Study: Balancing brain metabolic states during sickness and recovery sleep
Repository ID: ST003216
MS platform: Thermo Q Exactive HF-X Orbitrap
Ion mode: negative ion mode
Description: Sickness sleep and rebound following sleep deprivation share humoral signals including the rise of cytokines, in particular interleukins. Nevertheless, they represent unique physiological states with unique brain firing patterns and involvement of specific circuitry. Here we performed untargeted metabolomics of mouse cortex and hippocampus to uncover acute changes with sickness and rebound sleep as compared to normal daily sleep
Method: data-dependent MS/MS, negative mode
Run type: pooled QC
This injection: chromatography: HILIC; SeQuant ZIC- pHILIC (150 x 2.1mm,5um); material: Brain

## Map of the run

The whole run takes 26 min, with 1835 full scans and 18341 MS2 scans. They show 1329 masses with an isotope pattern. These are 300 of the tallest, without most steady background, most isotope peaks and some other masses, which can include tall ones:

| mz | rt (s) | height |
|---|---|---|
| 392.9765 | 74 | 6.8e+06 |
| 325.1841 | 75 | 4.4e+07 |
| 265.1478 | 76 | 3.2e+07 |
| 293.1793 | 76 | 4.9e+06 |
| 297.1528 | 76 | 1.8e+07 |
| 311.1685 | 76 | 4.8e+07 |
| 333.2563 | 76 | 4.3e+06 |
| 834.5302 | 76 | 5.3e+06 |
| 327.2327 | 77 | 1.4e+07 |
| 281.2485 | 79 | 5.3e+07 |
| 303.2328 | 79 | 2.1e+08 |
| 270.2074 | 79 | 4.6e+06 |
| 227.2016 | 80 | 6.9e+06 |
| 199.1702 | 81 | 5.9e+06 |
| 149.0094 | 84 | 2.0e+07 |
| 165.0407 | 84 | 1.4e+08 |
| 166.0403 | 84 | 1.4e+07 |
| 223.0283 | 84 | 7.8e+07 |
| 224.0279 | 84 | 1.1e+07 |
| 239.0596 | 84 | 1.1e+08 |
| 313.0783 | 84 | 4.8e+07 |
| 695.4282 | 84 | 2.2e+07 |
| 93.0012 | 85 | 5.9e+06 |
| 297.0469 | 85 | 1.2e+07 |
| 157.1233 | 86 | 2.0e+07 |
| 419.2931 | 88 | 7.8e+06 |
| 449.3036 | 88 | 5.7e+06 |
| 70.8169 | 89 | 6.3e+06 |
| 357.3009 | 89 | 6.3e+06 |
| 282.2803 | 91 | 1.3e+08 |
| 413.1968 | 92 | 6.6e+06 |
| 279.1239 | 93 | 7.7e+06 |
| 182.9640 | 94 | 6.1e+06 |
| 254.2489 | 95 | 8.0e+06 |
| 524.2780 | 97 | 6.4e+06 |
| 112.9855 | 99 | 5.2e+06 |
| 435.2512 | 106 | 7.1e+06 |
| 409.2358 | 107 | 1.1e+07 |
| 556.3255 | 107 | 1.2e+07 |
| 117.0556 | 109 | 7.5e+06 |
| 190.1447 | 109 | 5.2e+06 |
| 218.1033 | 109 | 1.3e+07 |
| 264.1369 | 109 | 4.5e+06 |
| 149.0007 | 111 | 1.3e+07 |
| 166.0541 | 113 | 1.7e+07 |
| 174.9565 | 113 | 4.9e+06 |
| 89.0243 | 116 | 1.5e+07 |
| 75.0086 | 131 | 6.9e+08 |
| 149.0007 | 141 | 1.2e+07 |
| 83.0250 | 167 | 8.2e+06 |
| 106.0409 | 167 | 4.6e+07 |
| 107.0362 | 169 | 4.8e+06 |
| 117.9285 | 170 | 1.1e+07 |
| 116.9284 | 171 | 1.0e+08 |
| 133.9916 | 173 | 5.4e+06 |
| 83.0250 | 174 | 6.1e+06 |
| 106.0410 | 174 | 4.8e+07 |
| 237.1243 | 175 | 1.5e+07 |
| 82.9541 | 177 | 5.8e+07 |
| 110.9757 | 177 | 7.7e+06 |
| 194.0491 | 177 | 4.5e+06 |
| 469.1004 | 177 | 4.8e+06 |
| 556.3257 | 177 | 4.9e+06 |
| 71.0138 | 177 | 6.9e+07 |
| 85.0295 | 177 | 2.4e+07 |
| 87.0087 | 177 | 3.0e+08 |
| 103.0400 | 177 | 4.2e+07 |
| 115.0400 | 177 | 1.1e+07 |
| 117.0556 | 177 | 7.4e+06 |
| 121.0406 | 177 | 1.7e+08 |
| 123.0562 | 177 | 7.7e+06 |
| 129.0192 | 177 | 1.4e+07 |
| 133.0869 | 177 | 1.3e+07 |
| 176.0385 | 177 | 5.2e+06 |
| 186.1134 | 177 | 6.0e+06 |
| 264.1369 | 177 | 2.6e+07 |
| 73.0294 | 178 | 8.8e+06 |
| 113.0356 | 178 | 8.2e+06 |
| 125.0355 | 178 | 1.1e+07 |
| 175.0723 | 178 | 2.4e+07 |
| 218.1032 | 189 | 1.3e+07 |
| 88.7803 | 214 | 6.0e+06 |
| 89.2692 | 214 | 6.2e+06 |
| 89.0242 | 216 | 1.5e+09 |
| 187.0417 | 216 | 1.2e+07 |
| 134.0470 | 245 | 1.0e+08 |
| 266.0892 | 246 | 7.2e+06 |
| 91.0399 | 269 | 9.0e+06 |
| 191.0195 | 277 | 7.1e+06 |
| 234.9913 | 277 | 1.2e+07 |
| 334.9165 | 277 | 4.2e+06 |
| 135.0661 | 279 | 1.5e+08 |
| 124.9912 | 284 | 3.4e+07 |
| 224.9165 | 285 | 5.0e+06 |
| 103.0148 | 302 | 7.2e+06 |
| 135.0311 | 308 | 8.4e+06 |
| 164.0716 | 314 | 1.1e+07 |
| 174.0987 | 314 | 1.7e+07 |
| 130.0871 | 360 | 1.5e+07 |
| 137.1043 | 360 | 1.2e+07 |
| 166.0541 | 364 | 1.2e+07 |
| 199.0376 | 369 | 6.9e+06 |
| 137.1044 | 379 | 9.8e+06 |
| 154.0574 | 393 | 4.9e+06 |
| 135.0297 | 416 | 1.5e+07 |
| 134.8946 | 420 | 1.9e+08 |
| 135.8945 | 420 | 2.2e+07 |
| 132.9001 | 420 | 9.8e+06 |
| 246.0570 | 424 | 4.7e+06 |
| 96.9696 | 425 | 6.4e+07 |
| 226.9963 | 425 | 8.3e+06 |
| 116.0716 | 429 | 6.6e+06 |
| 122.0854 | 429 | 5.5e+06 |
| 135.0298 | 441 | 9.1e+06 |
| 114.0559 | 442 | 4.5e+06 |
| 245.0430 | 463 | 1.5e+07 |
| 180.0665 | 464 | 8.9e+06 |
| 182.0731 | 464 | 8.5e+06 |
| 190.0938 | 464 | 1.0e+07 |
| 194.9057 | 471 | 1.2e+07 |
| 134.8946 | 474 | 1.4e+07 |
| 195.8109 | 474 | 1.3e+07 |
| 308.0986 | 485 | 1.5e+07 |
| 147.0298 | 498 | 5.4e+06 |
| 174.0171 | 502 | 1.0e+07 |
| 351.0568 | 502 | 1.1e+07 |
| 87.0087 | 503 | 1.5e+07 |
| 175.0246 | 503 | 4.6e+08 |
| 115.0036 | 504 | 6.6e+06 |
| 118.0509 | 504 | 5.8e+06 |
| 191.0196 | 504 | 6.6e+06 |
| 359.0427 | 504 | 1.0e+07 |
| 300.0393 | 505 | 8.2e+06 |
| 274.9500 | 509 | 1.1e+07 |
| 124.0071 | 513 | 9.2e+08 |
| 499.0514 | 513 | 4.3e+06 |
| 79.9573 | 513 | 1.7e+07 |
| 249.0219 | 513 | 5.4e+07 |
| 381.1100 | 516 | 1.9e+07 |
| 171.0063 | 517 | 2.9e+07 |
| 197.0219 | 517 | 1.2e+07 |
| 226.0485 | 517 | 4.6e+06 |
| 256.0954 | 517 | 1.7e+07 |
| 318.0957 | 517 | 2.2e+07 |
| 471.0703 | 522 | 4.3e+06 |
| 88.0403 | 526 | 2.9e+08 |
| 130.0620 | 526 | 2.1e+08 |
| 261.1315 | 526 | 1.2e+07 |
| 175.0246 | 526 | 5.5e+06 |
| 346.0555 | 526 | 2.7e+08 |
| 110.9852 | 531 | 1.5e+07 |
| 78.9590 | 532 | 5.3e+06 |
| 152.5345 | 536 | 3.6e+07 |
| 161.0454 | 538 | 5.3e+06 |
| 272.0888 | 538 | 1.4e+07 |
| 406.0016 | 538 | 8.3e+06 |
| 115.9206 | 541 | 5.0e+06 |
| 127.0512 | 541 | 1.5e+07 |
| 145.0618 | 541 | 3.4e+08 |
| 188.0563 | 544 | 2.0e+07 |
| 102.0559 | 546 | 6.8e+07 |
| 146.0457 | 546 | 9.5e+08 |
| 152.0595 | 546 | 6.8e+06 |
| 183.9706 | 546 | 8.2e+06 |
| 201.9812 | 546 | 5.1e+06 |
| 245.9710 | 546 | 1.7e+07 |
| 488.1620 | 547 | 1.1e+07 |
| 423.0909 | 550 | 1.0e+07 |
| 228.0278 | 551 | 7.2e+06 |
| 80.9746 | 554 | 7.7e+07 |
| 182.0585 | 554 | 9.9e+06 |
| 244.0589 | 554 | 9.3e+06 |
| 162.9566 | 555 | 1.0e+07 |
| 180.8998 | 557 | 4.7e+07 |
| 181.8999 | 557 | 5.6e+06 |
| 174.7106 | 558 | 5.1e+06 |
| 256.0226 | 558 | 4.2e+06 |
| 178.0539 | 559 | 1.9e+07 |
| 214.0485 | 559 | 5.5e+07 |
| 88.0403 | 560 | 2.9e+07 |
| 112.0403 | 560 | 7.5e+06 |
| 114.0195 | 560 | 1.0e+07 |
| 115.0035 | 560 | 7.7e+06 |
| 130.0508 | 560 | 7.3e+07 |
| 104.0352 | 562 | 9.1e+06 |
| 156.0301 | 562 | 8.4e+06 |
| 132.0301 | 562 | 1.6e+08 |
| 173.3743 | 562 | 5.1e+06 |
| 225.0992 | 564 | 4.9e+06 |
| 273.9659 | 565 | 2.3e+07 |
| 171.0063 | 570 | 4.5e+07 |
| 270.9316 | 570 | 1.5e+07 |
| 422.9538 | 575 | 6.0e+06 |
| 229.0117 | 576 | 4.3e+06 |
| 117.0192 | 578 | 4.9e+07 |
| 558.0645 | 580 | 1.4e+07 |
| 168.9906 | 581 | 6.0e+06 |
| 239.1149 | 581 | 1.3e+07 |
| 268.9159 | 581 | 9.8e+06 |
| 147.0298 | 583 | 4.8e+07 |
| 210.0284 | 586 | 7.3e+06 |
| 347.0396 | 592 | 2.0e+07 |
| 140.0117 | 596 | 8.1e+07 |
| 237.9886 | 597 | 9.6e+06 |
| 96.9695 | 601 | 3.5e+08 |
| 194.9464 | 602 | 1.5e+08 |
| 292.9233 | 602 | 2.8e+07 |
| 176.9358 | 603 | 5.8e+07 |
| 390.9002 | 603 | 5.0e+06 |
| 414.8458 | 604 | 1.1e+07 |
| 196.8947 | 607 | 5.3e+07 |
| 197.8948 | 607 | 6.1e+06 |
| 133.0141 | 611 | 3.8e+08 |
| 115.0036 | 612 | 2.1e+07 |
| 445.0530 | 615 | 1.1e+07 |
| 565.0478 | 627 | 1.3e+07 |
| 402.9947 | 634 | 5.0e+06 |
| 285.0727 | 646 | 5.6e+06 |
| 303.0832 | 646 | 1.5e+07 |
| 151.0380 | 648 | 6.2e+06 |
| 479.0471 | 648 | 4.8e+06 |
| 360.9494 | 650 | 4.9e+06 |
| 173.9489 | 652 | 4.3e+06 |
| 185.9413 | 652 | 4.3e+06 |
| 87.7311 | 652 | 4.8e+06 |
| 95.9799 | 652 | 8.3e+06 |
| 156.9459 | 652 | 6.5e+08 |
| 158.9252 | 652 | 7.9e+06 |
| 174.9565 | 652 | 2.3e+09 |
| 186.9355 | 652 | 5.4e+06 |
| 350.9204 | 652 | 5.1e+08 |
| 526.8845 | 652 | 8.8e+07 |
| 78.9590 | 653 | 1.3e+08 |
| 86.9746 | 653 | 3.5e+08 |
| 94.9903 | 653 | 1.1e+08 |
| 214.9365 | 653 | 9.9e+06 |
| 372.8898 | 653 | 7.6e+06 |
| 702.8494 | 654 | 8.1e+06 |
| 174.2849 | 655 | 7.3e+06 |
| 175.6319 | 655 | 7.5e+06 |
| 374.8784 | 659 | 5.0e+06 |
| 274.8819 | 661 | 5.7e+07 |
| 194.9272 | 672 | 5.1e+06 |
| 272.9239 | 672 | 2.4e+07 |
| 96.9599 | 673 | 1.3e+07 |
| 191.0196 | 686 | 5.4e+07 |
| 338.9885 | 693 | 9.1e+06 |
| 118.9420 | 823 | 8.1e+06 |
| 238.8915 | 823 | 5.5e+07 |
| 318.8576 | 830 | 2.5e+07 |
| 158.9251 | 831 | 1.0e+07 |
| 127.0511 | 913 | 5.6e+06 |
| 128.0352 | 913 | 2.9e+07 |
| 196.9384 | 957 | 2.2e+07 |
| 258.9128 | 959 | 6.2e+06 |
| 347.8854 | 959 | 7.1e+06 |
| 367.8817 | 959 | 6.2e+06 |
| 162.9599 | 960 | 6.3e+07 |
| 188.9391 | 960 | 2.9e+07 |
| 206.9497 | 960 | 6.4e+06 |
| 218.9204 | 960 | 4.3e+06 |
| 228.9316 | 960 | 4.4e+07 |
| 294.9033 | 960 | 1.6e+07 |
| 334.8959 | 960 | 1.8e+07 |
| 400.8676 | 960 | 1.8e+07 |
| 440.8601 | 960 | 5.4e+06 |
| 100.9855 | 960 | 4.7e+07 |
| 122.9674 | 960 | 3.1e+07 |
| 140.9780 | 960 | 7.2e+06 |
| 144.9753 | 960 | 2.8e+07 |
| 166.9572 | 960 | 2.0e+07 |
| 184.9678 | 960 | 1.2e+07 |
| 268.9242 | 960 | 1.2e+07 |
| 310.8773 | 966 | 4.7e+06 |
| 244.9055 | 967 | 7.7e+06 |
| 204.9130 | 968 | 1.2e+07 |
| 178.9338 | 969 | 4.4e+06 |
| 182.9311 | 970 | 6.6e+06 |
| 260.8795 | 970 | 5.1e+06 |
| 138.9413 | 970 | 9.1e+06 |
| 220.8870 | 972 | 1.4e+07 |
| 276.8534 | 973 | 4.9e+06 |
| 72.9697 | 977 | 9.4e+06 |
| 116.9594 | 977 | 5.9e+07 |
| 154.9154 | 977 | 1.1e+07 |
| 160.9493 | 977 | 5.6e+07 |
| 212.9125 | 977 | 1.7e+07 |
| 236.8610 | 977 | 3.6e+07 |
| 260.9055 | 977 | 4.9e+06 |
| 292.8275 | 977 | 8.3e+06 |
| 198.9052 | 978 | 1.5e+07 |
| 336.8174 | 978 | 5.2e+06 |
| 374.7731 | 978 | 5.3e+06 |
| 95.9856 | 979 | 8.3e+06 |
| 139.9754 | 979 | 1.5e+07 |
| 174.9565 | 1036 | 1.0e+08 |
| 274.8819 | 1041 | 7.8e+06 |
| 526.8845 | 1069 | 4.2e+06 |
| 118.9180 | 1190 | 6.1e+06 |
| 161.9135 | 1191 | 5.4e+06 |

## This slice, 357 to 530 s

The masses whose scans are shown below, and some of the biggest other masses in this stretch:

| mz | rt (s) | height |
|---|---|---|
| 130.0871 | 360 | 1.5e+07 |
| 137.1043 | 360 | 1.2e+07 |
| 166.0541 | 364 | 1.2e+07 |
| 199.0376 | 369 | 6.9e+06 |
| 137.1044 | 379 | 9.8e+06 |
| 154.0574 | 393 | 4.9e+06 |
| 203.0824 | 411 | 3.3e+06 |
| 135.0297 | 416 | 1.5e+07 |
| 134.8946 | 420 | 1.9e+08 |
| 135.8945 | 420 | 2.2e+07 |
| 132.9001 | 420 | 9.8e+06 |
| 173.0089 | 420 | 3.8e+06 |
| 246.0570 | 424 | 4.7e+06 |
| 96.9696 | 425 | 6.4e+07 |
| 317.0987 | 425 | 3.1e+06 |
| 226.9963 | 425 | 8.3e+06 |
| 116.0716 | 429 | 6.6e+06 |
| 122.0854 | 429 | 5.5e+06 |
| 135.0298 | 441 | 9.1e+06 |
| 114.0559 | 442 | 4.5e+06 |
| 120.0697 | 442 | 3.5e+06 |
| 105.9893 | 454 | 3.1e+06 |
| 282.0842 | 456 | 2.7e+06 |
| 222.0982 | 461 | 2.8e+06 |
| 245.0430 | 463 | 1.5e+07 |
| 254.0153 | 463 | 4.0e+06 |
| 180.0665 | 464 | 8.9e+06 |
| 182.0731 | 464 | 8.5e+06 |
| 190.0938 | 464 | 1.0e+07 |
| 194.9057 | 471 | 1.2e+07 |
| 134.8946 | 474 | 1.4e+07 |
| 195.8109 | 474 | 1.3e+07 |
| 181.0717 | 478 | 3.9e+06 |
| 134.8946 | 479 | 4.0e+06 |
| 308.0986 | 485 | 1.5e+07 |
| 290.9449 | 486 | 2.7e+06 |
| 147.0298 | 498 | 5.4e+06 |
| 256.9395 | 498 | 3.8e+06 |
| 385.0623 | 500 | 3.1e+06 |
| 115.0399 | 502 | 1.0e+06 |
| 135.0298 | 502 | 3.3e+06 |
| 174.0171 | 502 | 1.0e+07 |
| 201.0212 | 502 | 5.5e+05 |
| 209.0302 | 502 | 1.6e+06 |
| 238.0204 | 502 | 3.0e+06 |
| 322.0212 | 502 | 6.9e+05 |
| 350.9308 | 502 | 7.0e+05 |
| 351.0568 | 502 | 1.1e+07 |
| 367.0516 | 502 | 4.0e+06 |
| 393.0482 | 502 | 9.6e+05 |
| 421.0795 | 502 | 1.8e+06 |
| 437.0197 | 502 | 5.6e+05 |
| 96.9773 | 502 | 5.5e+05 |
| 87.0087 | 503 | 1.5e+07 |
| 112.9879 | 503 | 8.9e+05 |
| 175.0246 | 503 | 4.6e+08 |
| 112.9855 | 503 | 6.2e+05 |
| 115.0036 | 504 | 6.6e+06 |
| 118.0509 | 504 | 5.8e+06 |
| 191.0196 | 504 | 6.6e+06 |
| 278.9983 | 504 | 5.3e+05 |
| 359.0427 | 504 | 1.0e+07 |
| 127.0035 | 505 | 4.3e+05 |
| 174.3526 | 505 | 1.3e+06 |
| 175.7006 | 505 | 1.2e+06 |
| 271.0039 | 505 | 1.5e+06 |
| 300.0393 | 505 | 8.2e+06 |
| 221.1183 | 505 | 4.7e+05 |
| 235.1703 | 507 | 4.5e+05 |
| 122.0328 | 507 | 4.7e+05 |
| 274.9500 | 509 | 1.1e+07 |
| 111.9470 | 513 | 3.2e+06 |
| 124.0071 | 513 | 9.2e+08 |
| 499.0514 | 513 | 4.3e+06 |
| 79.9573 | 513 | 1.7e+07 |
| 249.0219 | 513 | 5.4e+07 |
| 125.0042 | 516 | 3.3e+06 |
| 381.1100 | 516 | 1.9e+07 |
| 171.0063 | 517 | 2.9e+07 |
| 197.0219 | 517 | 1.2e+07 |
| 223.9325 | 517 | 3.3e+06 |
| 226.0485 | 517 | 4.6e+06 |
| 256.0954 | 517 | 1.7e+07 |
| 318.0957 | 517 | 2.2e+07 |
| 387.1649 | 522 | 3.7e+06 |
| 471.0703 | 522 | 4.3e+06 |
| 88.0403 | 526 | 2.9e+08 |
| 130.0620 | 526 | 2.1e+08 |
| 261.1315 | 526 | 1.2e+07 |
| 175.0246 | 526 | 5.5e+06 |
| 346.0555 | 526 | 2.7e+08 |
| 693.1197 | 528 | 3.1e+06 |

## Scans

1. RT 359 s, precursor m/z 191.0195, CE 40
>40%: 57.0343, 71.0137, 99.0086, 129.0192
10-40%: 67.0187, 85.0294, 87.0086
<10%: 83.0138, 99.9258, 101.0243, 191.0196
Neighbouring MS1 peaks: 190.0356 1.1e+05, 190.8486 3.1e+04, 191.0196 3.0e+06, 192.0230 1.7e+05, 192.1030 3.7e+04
[M-H]- of C6H8O7; best candidate, uncertain: Citric acid, O=C(O)CC(O)(CC(=O)O)C(=O)O. Estimated probability 0.66.
Peak assignments: 57.0343 C3H5O- loss of C3H2O6; 67.0187 C4H3O- loss of C2H4O6; 71.0137 C3H3O2- loss of C3H4O5; 83.0138 C4H3O2- loss of C2H4O5; 85.0294 C4H5O2- loss of C2H2O5; 87.0086 C3H3O3- loss of C3H4O4; 99.0086 C4H3O3- loss of C2H4O4; 101.0243 C4H5O3- loss of C2H2O4; 129.0192 C5H5O4- loss of CH2O3; 191.0196 C6H7O7- precursor
Candidates for C6H8O7 [M-H]-, with the chance of each: 0.66 Citric acid, O=C(O)CC(O)(CC(=O)O)C(=O)O; 0.05 Glucaro-1,4-lactone, O=C1OC(C(O)C(=O)O)C(O)C1O; 0.29 other

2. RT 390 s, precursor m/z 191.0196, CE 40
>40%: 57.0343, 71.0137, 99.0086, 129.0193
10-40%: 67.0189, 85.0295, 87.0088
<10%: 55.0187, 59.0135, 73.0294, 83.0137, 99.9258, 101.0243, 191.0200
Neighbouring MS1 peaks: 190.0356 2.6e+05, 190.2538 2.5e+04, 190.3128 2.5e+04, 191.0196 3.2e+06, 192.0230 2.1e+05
[M-H]- of C6H8O7; best candidate, uncertain: Citric acid, O=C(O)CC(O)(CC(=O)O)C(=O)O. Estimated probability 0.66.
Peak assignments: 55.0187 C3H3O- loss of C3H4O6; 57.0343 C3H5O- loss of C3H2O6; 59.0135 C2H3O2- loss of C4H4O5; 67.0189 C4H3O- loss of C2H4O6; 71.0137 C3H3O2- loss of C3H4O5; 73.0294 C3H5O2- loss of C3H2O5; 83.0137 C4H3O2- loss of C2H4O5; 85.0295 C4H5O2- loss of C2H2O5; 87.0088 C3H3O3- loss of C3H4O4; 99.0086 C4H3O3- loss of C2H4O4; 101.0243 C4H5O3- loss of C2H2O4; 129.0193 C5H5O4- loss of CH2O3; 191.0200 C6H7O7- precursor
Candidates for C6H8O7 [M-H]-, with the chance of each: 0.66 Citric acid, O=C(O)CC(O)(CC(=O)O)C(=O)O; 0.05 Glucaro-1,4-lactone, O=C1OC(C(O)C(=O)O)C(O)C1O; 0.29 other

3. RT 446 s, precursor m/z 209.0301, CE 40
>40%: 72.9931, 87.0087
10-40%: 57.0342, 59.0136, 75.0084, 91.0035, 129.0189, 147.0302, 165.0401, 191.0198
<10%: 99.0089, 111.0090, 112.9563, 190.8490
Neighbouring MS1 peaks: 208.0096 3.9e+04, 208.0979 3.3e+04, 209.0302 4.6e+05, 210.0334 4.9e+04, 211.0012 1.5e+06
[M-H]- of C6H10O8; best candidate, uncertain: Mucic acid, O=C(O)C(O)C(O)C(O)C(O)C(=O)O. Estimated probability 0.56.
Peak assignments: 57.0342 C3H5O- loss of C3H4O7; 59.0136 C2H3O2- loss of C4H6O6; 72.9931 C2HO3- loss of C4H8O5; 75.0084 C2H3O3- loss of C4H6O5; 87.0087 C3H3O3- loss of C3H6O5; 91.0035 C2H3O4- loss of C4H6O4; 99.0089 C4H3O3- loss of C2H6O5; 111.0090 C5H3O3-; 129.0189 C5H5O4- loss of CH4O4; 147.0302 C5H7O5- loss of CH2O3; 165.0401 C5H9O6- loss of CO2; 191.0198 C6H7O7- loss of H2O
Candidates for C6H10O8 [M-H]-, with the chance of each: 0.56 Mucic acid, O=C(O)C(O)C(O)C(O)C(O)C(=O)O; 0.05 2-hydroxy-2-(1,2,3-trihydroxypropyl)propanedioic acid, O=C(O)C(O)(C(=O)O)C(O)C(O)CO; 0.39 other

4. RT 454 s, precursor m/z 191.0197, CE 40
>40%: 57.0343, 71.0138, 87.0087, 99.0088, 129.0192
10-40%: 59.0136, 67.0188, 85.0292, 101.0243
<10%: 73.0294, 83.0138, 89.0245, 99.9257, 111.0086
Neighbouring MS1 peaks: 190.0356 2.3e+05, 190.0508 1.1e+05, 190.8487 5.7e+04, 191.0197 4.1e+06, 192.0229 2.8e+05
Comes out with scan 3, and the two masses fit one molecule, C6H10O8, as [M-H]- there and [M-H-H2O]- here. The ion is then C6H7O7-.
Peak assignments: 57.0343 C3H5O- loss of C3H2O6; 59.0136 C2H3O2- loss of C4H4O5; 67.0188 C4H3O- loss of C2H4O6; 71.0138 C3H3O2- loss of C3H4O5; 73.0294 C3H5O2- loss of C3H2O5; 83.0138 C4H3O2- loss of C2H4O5; 85.0292 C4H5O2- loss of C2H2O5; 87.0087 C3H3O3- loss of C3H4O4; 89.0245 C3H5O3- loss of C3H2O4; 99.0088 C4H3O3- loss of C2H4O4; 101.0243 C4H5O3- loss of C2H2O4; 111.0086 C5H3O3- loss of CH4O4; 129.0192 C5H5O4- loss of CH2O3

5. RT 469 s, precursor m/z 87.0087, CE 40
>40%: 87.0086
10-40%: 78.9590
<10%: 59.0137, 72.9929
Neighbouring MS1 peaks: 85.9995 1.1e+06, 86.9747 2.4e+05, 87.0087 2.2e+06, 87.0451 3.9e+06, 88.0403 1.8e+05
C3H3O3-; most likely C3H4O3 as [M-H]-. No structure assigned. The spectrum may be mixed.

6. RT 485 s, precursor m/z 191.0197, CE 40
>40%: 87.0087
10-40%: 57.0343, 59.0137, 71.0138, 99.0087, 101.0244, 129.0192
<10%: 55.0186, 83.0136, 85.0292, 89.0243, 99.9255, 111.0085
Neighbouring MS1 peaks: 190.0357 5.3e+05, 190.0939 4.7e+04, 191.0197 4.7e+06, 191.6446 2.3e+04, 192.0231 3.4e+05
This mass peaks at the same time as that of scan 3, and the two masses fit one molecule, C6H10O8, as [M-H]- there and [M-H-H2O]- here. The ion is then C6H7O7-.
Peak assignments: 57.0343 C3H5O- loss of C3H2O6; 59.0137 C2H3O2- loss of C4H4O5; 71.0138 C3H3O2- loss of C3H4O5; 83.0136 C4H3O2- loss of C2H4O5; 85.0292 C4H5O2- loss of C2H2O5; 87.0087 C3H3O3- loss of C3H4O4; 99.0087 C4H3O3- loss of C2H4O4; 129.0192 C5H5O4- loss of CH2O3

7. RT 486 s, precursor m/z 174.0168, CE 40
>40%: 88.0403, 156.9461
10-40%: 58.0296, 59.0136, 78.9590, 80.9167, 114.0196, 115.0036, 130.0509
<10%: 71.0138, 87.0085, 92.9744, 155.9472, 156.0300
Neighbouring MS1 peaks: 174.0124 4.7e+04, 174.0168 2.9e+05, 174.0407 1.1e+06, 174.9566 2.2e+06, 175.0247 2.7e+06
By mass alone: 115.0036 C4H3O4-, 71.0138 C3H3O2-, 59.0136 C2H3O2-. Formula: undetermined. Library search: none. The spectrum may be mixed.

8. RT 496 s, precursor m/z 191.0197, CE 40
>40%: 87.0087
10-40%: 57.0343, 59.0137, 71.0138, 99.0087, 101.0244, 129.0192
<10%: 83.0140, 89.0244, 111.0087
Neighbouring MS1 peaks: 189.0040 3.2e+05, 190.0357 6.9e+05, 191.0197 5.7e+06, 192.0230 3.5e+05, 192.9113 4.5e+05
This mass peaks at the same time as that of scan 3, and together they fit one molecule, C6H10O8, as [M-H]- there and [M-H-H2O]- here. So this ion is probably C6H7O7-.
Peak assignments: 57.0343 C3H5O- loss of C3H2O6; 59.0137 C2H3O2- loss of C4H4O5; 71.0138 C3H3O2- loss of C3H4O5; 83.0140 C4H3O2- loss of C2H4O5; 87.0087 C3H3O3- loss of C3H4O4; 99.0087 C4H3O3- loss of C2H4O4; 129.0192 C5H5O4- loss of CH2O3

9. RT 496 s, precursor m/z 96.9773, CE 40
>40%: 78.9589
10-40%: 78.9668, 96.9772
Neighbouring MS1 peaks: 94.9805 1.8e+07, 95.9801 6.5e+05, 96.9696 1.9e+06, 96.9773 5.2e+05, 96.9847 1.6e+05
Likely inorganic or metal-containing ion. This scan alone may not settle the call. Estimated probability 0.78. The spectrum may be mixed.

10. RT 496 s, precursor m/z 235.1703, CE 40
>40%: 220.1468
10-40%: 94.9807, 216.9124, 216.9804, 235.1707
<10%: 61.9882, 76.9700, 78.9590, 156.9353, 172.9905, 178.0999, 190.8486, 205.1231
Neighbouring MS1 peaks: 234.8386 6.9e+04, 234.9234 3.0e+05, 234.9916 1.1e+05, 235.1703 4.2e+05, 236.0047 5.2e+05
Ranked ion formulas (unconfirmed): C15H23O2- 0.40. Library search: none. The spectrum may be mixed.

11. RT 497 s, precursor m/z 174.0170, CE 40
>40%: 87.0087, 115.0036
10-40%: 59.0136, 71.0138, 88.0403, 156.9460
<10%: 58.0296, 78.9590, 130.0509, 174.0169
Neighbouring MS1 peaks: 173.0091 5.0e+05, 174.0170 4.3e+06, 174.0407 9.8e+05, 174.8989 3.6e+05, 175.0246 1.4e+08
By mass alone: 115.0036 C4H3O4-, 71.0138 C3H3O2-, 59.0136 C2H3O2-. Formula: undetermined. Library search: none.

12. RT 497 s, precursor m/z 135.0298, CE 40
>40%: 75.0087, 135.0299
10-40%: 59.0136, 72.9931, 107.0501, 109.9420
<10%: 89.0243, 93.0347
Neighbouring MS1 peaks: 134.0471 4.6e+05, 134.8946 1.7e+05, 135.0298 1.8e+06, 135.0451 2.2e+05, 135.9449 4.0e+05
Formula C4H8O5, ion [M-H]-. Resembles Threonic acid (O=C(O)C(O)C(O)CO) but not peak for peak; possibly an isomer. (Organooxygen compounds).
Peak assignments: 59.0136 C2H3O2- loss of C2H4O3; 72.9931 C2HO3- loss of C2H6O2; 75.0087 C2H3O3- loss of C2H4O2; 89.0243 C3H5O3- loss of CH2O2; 135.0299 C4H7O5- precursor

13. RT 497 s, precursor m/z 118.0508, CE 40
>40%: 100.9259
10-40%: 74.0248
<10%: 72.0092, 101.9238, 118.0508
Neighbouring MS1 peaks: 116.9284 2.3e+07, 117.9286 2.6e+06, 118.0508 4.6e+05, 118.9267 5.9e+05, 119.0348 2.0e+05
The ion is C4H8NO3-. This scan alone may not settle the call. The spectrum may be mixed.

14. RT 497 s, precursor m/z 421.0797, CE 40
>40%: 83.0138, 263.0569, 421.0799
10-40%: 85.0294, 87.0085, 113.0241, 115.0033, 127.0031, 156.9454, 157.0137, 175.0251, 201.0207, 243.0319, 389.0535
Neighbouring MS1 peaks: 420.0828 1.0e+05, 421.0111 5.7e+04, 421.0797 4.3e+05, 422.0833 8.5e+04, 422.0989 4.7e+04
Likely metal adduct ion. Estimated probability 0.51.

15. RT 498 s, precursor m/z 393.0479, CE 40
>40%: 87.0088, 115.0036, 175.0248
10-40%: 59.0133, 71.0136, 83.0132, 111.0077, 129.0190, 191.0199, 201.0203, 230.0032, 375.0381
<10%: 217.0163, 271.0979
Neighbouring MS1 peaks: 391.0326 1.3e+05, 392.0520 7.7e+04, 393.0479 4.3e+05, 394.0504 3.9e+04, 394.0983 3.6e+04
Neutral losses: H2O to 375.0381. By mass alone: 129.0190 C5H5O4-, 115.0036 C4H3O4-, 87.0088 C3H3O3-, 71.0136 C3H3O2-, 59.0133 C2H3O2-. Formula: undetermined. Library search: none.

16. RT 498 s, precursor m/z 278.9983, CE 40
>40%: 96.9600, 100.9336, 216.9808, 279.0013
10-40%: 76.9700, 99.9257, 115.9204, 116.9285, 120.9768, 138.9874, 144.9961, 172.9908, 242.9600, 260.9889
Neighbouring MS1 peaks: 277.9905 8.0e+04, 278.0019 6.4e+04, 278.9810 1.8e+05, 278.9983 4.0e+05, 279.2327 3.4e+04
Likely inorganic or metal-containing ion. Estimated probability 0.80.

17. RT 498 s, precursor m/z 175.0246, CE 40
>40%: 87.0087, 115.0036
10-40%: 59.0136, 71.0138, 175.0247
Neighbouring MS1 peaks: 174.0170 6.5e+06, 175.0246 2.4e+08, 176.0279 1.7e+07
This mass peaks at the same time as that of scan 5, and the two masses fit one molecule, C3H4O3, as [M-H]- there and [2M-H]- here. Going by this scan only: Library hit: Ascorbic acid; C6H8O6; [M-H]-; OC1=C(O)C(=O)OC1C(O)CO. Could also be OCC(O)c1oc(O)c(O)c1O. Class: Organoheterocyclic compounds / Dihydrofurans.
Peak assignments: 59.0136 C2H3O2- loss of C4H4O4; 71.0138 C3H3O2- loss of C3H4O4; 87.0087 C3H3O3- loss of C3H4O3; 115.0036 C4H3O4- loss of C2H4O2; 175.0247 C6H7O6- precursor

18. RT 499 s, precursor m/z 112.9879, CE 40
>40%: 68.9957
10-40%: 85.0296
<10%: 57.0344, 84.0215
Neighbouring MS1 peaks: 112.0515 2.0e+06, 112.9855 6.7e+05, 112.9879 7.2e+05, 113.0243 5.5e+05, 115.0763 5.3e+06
Best ion formula, uncertain: C4HO4-. This ion alone may not settle the call. The spectrum may be mixed.

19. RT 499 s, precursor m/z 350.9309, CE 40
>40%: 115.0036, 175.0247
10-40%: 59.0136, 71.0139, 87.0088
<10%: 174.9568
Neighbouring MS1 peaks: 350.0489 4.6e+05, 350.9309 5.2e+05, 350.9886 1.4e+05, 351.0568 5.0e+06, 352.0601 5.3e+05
By mass alone: 115.0036 C4H3O4-, 87.0088 C3H3O3-, 71.0139 C3H3O2-, 59.0136 C2H3O2-. Formula: undetermined. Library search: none. The spectrum may be mixed.

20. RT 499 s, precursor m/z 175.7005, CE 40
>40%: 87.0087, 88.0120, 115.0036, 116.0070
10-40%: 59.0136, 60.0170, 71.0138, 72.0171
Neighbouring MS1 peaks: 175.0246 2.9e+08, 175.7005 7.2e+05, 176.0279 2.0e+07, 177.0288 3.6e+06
Formula: undetermined. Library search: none. The spectrum may be mixed.

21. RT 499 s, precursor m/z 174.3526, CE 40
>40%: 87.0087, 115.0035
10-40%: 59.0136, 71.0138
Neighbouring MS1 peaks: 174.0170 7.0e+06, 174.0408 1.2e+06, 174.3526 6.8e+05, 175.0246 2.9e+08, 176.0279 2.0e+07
Formula: undetermined. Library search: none. The spectrum may be mixed.

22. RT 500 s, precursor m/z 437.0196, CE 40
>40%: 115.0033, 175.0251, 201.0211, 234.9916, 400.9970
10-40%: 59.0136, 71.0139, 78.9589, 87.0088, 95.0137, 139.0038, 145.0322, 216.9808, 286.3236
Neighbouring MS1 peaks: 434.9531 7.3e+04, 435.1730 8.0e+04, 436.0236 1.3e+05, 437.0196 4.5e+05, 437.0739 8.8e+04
By mass alone: 115.0033 C4H3O4-, 95.0137 C5H3O2-, 87.0088 C3H3O3-, 71.0139 C3H3O2-, 59.0136 C2H3O2-. Formula: undetermined. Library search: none.

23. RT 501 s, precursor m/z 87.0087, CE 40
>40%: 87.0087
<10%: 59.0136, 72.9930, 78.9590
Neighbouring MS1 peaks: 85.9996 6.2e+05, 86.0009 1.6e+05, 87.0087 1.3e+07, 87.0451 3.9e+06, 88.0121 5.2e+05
Appears at about the same time as scan 17, which has this ion among its fragments, so it may be a piece formed before the scan. From this scan alone: C3H3O3-; most likely C3H4O3 as [M-H]-. No structure assigned. Estimated probability 0.98.
Peak assignments: 59.0136 C2H3O2- loss of CO; 72.9930 C2HO3- loss of CH2; 87.0087 C3H3O3- precursor
Candidates for C3H4O3 [M-H]-, with the chance of each: 0.07 Glycidic acid, O=C(O)C1CO1; 0.07 Pyruvic acid, CC(=O)C(=O)O; 0.04 3-Hydroxypropenoate, O=C(O)C=CO; 0.82 other

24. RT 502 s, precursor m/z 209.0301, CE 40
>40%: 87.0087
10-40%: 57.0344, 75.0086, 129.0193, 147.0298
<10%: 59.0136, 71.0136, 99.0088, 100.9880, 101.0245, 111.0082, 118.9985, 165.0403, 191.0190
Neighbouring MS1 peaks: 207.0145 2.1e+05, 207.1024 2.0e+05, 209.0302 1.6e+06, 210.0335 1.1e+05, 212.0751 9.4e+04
The ion is C6H9O8-. Estimated probability 1.00.
Peak assignments: 57.0344 C3H5O- loss of C3H4O7; 59.0136 C2H3O2- loss of C4H6O6; 71.0136 C3H3O2- loss of C3H6O6; 75.0086 C2H3O3- loss of C4H6O5; 87.0087 C3H3O3- loss of C3H6O5; 99.0088 C4H3O3- loss of C2H6O5; 100.9880 C3HO4- loss of C3H8O4; 101.0245 C4H5O3- loss of C2H4O5; 111.0082 C5H3O3-; 118.9985 C3H3O5- loss of C3H6O3; 129.0193 C5H5O4- loss of CH4O4; 147.0298 C5H7O5- loss of CH2O3; 165.0403 C5H9O6- loss of CO2; 191.0190 C6H7O7- loss of H2O

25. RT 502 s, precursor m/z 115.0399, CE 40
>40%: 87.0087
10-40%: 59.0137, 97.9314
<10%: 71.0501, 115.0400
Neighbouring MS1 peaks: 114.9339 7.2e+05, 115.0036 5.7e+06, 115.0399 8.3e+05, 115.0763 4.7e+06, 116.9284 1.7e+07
C5H7O3-; most likely C5H8O3 as [M-H]-. No structure assigned. Estimated probability 0.98.
Peak assignments: 59.0137 C2H3O2- loss of C3H4O; 71.0501 C4H7O- loss of CO2; 87.0087 C3H3O3- loss of C2H4; 115.0400 C5H7O3- precursor
Candidates for C5H8O3 [M-H]-, with the chance of each: 0.19 Ethyl pyruvate, CCOC(=O)C(C)=O; 0.06 1-hydroxycyclobutane-1-carboxylic acid, O=C(O)C1(O)CCC1; 0.06 3-ethenoxypropanoic acid, C=COCCC(=O)O; 0.06 2-ethoxyprop-2-enoic acid, C=C(OCC)C(=O)O; 0.63 other

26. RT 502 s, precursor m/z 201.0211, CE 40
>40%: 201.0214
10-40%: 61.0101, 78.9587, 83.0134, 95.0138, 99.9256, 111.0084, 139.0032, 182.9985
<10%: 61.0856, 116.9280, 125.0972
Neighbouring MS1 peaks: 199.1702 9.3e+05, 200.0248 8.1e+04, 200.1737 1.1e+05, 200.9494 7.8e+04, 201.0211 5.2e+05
By mass alone: 111.0084 C5H3O3-, 95.0138 C5H3O2-, 83.0134 C4H3O2-. Formula: undetermined. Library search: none.

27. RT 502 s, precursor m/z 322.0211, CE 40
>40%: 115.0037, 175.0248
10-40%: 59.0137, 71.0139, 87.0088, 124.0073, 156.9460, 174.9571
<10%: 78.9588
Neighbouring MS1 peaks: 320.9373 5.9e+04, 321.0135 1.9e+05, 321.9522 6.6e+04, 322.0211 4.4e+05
Best ion formula, uncertain: C8H13NNaO9S-. This ion alone may not settle the call. Estimated probability 0.65.
Peak assignments: 59.0137 C2H3O2-; 71.0139 C3H3O2-; 87.0088 C3H3O3-; 115.0037 C4H3O4-; 124.0073 C2H6NO3S- loss of C6H7NaO6; 174.9571 C4HNO5S-•; 175.0248 C6H7O6- loss of C2H6NNaO3S

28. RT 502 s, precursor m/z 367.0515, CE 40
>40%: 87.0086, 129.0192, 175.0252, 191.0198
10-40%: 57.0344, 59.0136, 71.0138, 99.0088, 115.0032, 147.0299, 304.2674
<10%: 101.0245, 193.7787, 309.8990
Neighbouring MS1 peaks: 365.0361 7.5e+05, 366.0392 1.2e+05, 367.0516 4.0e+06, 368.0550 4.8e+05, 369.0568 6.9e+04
The ion is C12H15O13-. This scan alone may not settle the call. Estimated probability 0.96.
Peak assignments: 57.0344 C3H5O-; 59.0136 C2H3O2-; 71.0138 C3H3O2-; 87.0086 C3H3O3-; 99.0088 C4H3O3-; 101.0245 C4H5O3-; 115.0032 C4H3O4-; 129.0192 C5H5O4-; 147.0299 C5H7O5-; 175.0252 C6H7O6- loss of C6H8O7; 191.0198 C6H7O7- loss of C6H8O6

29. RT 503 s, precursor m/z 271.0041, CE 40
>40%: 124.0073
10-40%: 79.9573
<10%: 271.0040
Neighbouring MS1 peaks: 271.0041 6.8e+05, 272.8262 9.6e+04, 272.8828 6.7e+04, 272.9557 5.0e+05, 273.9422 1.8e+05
Best ion formula, uncertain: C4H12N2NaO6S2-. This ion alone may not settle the call. Estimated probability 0.75.
Peak assignments: 124.0073 C2H6NO3S- loss of C2H6NNaO3S; 271.0040 C4H12N2NaO6S2- precursor

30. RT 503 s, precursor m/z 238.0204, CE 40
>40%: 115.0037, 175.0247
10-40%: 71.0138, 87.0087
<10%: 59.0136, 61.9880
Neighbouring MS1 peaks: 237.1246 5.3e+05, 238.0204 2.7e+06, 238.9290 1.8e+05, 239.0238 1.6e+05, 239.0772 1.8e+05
Comes out with scan 17, and the two masses fit one molecule, C6H8O6, as [M-H]- there and [M+NO3]- here. The ion is then C6H8NO9-.

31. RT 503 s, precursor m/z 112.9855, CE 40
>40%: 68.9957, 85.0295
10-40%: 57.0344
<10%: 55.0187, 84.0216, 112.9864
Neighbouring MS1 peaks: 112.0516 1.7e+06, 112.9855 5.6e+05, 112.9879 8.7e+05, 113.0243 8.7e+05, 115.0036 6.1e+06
[M-H]- of C2HF3O2; best candidate, uncertain: Trifluoroacetic acid, O=C(O)C(F)(F)F. This spectrum alone may not be enough to confirm it. Estimated probability 0.58. The spectrum may be mixed.
Peak assignments: 68.9957 CF3- loss of CO2; 112.9864 C2F3O2- precursor
Candidates for C2HF3O2 [M-H]-, with the chance of each: 0.58 Trifluoroacetic acid, O=C(O)C(F)(F)F; 0.42 other

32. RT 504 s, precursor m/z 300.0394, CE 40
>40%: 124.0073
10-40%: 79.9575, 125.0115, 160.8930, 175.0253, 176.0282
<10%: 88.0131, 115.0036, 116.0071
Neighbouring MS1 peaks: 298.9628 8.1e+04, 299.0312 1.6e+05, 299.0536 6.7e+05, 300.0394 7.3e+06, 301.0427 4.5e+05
Best ion formula, uncertain: C8H14NO9S-. This ion alone may not settle the call. Estimated probability 0.68.
Peak assignments: 115.0036 C4H3O4- loss of C4H11NO5S; 124.0073 C2H6NO3S- loss of C6H8O6; 175.0253 C6H7O6- loss of C2H7NO3S

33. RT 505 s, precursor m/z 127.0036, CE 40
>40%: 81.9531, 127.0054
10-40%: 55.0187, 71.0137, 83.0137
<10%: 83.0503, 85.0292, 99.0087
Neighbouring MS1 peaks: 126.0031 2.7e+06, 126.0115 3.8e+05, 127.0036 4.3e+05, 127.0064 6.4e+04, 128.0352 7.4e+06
Neutral losses: CO2 to 83.0137. By mass alone: 99.0087 C4H3O3-, 83.0137 C4H3O2-, 71.0137 C3H3O2-, 55.0187 C3H3O-. Formula: undetermined. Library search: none. The spectrum may be mixed.

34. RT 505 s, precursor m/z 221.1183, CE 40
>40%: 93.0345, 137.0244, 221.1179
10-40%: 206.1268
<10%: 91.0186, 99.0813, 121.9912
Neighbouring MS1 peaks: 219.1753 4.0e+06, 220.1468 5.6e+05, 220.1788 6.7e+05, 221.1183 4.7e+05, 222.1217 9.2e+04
Tentatively Hexyl salicylate, CCCCCCOC(=O)c1ccccc1O or a related isomer (C13H18O3, [M-H]-). Estimated probability 0.51. Class: Benzene and substituted derivatives.
Peak assignments: 93.0345 C6H5O- loss of C7H12O2; 99.0813 C6H11O- loss of C7H6O2; 137.0244 C7H5O3- loss of C6H12; 221.1179 C13H17O3- precursor
Candidates for C13H18O3 [M-H]-, with the chance of each: 0.39 Hexyl salicylate, CCCCCCOC(=O)c1ccccc1O; 0.61 other

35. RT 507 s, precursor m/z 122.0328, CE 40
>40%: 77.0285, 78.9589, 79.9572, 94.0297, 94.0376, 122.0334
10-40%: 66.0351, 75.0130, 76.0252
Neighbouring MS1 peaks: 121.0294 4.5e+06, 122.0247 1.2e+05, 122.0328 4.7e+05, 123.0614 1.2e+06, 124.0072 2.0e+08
Neutral losses: CO to 94.0376. Formula: undetermined. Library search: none.

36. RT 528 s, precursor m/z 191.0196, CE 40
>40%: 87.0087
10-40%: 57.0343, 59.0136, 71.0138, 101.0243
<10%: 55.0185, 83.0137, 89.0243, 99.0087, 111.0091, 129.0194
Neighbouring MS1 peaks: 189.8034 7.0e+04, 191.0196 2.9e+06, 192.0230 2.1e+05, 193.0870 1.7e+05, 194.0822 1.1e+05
This mass peaks at the same time as that of scan 3, and together they fit one molecule, C6H10O8, as [M-H]- there and [M-H-H2O]- here. That would make the ion C6H7O7-.
Peak assignments: 57.0343 C3H5O- loss of C3H2O6; 59.0136 C2H3O2- loss of C4H4O5; 71.0138 C3H3O2- loss of C3H4O5; 83.0137 C4H3O2- loss of C2H4O5; 87.0087 C3H3O3- loss of C3H4O4; 99.0087 C4H3O3- loss of C2H4O4; 129.0194 C5H5O4- loss of CH2O3

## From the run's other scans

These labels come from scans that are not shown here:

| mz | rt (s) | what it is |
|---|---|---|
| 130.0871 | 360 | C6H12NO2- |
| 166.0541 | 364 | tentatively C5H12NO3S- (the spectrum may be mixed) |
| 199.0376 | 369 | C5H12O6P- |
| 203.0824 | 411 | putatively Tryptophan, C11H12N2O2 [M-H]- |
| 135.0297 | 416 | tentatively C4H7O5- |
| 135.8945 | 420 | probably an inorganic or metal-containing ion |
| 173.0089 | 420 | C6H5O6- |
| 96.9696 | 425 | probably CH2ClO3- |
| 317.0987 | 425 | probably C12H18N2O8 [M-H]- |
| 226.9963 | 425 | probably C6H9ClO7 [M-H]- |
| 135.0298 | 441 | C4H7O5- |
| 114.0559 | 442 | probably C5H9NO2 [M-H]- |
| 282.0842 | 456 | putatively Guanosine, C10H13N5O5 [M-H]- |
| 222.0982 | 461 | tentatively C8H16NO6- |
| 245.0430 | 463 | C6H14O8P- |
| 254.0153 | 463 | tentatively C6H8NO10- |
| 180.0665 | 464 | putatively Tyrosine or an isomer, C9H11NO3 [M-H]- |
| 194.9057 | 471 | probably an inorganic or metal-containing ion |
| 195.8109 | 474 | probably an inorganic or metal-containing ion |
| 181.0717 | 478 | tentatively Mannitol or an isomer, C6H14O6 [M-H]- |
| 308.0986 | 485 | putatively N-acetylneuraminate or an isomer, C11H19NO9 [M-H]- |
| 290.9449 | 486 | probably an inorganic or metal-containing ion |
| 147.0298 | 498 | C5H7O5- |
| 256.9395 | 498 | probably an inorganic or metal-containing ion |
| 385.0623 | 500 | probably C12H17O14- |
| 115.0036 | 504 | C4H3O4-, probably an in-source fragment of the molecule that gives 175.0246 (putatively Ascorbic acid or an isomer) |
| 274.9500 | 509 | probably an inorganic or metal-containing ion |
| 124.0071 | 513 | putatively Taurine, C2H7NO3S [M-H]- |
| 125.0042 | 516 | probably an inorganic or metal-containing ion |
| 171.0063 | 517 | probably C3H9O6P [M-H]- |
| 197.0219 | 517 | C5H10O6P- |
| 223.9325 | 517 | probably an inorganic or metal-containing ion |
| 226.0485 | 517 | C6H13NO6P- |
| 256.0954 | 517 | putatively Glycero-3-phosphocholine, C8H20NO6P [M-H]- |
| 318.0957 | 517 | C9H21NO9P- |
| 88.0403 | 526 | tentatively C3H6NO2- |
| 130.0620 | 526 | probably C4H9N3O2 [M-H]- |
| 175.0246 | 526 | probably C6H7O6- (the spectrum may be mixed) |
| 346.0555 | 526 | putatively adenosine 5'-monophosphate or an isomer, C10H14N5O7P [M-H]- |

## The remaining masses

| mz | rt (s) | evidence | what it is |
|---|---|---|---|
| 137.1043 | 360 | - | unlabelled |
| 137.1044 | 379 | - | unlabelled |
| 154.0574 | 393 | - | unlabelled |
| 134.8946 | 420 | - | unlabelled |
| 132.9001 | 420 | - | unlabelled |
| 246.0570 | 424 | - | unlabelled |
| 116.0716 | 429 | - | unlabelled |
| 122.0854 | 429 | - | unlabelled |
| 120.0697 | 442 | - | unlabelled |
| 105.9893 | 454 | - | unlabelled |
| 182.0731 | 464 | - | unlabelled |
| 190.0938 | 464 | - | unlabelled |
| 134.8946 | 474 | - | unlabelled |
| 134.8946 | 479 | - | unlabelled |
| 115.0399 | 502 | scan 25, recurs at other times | probably C5H8O3 [M-H]- (perhaps background, or a peak's tail) |
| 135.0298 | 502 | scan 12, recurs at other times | tentatively Threonic acid or an isomer, C4H8O5 [M-H]- (perhaps background, or a peak's tail) |
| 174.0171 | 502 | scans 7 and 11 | unlabelled |
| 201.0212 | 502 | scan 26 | unlabelled |
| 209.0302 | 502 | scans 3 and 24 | tentatively Mucic acid, C6H10O8 [M-H]- |
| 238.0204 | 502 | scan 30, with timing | probably [M+NO3]- of the molecule that gives 175.0246 (putatively Ascorbic acid or an isomer) |
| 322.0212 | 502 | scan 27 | tentatively C8H13NNaO9S- |
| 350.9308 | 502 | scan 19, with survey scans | probably an isotope peak of 348.9327 |
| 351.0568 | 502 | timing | probably [2M-H]- of the molecule that gives 175.0246 (putatively Ascorbic acid or an isomer) |
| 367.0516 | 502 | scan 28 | probably C12H15O13- |
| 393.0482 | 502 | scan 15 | unlabelled |
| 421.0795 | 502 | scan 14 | probably a metal adduct ion |
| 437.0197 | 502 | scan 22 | unlabelled |
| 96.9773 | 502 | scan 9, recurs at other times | probably an inorganic or metal-containing ion (perhaps background, or a peak's tail) |
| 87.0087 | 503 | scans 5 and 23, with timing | C3H3O3-, probably an in-source fragment of the molecule that gives 175.0246 (putatively Ascorbic acid or an isomer) |
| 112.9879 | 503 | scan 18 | tentatively C4HO4- (the spectrum may be mixed) |
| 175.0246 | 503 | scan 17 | putatively Ascorbic acid or an isomer, C6H8O6 [M-H]- |
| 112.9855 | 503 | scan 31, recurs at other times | tentatively Trifluoroacetic acid, C2HF3O2 [M-H]- (the spectrum may be mixed), usually a lab contaminant (perhaps background, or a peak's tail) |
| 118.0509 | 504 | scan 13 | probably C4H8NO3- (the spectrum may be mixed) |
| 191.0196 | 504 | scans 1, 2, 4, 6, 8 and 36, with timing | tentatively Citric acid, C6H8O7 [M-H]-, though it may just be [M-H-H2O]- of the molecule that gives 209.0302 (tentatively Mucic acid) |
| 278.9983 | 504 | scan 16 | probably an inorganic or metal-containing ion |
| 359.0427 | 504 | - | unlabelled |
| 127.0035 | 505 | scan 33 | unlabelled |
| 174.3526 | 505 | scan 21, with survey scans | probably an isotope peak of 174.0171 |
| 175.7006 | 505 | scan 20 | unlabelled |
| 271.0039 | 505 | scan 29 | tentatively C4H12N2NaO6S2- |
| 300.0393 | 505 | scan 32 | tentatively C8H14NO9S- |
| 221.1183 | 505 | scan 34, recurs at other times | tentatively Hexyl salicylate or an isomer, C13H18O3 [M-H]- (perhaps background, or a peak's tail) |
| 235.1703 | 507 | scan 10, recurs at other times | unlabelled (perhaps background, or a peak's tail) |
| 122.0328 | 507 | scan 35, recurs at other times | unlabelled (perhaps background, or a peak's tail) |
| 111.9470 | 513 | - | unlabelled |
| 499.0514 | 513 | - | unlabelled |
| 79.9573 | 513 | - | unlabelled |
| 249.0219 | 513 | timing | probably [2M-H]- of the molecule that gives 124.0071 (putatively Taurine) |
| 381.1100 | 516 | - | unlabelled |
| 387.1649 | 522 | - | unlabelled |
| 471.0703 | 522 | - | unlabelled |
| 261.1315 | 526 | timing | probably [2M-H]- of the molecule that gives 130.0620 (C4H9N3O2) |
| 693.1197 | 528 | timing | probably [2M-H]- of the molecule that gives 346.0555 (putatively adenosine 5'-monophosphate or an isomer) |

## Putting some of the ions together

- At 503 s, 5 masses probably come from one molecule, putatively Ascorbic acid or an isomer (C6H8O6): 175.0246 [M-H]-, 238.0204 [M+NO3]-, 351.0568 [2M-H]-, 87.0087 fragment and 115.0036 fragment.
- At 513 s, 2 masses probably come from one molecule, putatively Taurine (C2H7NO3S): 124.0071 [M-H]- and 249.0219 [2M-H]-.
- At 526 s, 2 masses probably come from one molecule, C4H9N3O2: 130.0620 [M-H]- and 261.1315 [2M-H]-.
- At 526 s, 2 masses probably come from one molecule, putatively adenosine 5'-monophosphate or an isomer (C10H14N5O7P): 346.0555 [M-H]- and 693.1197 [2M-H]-.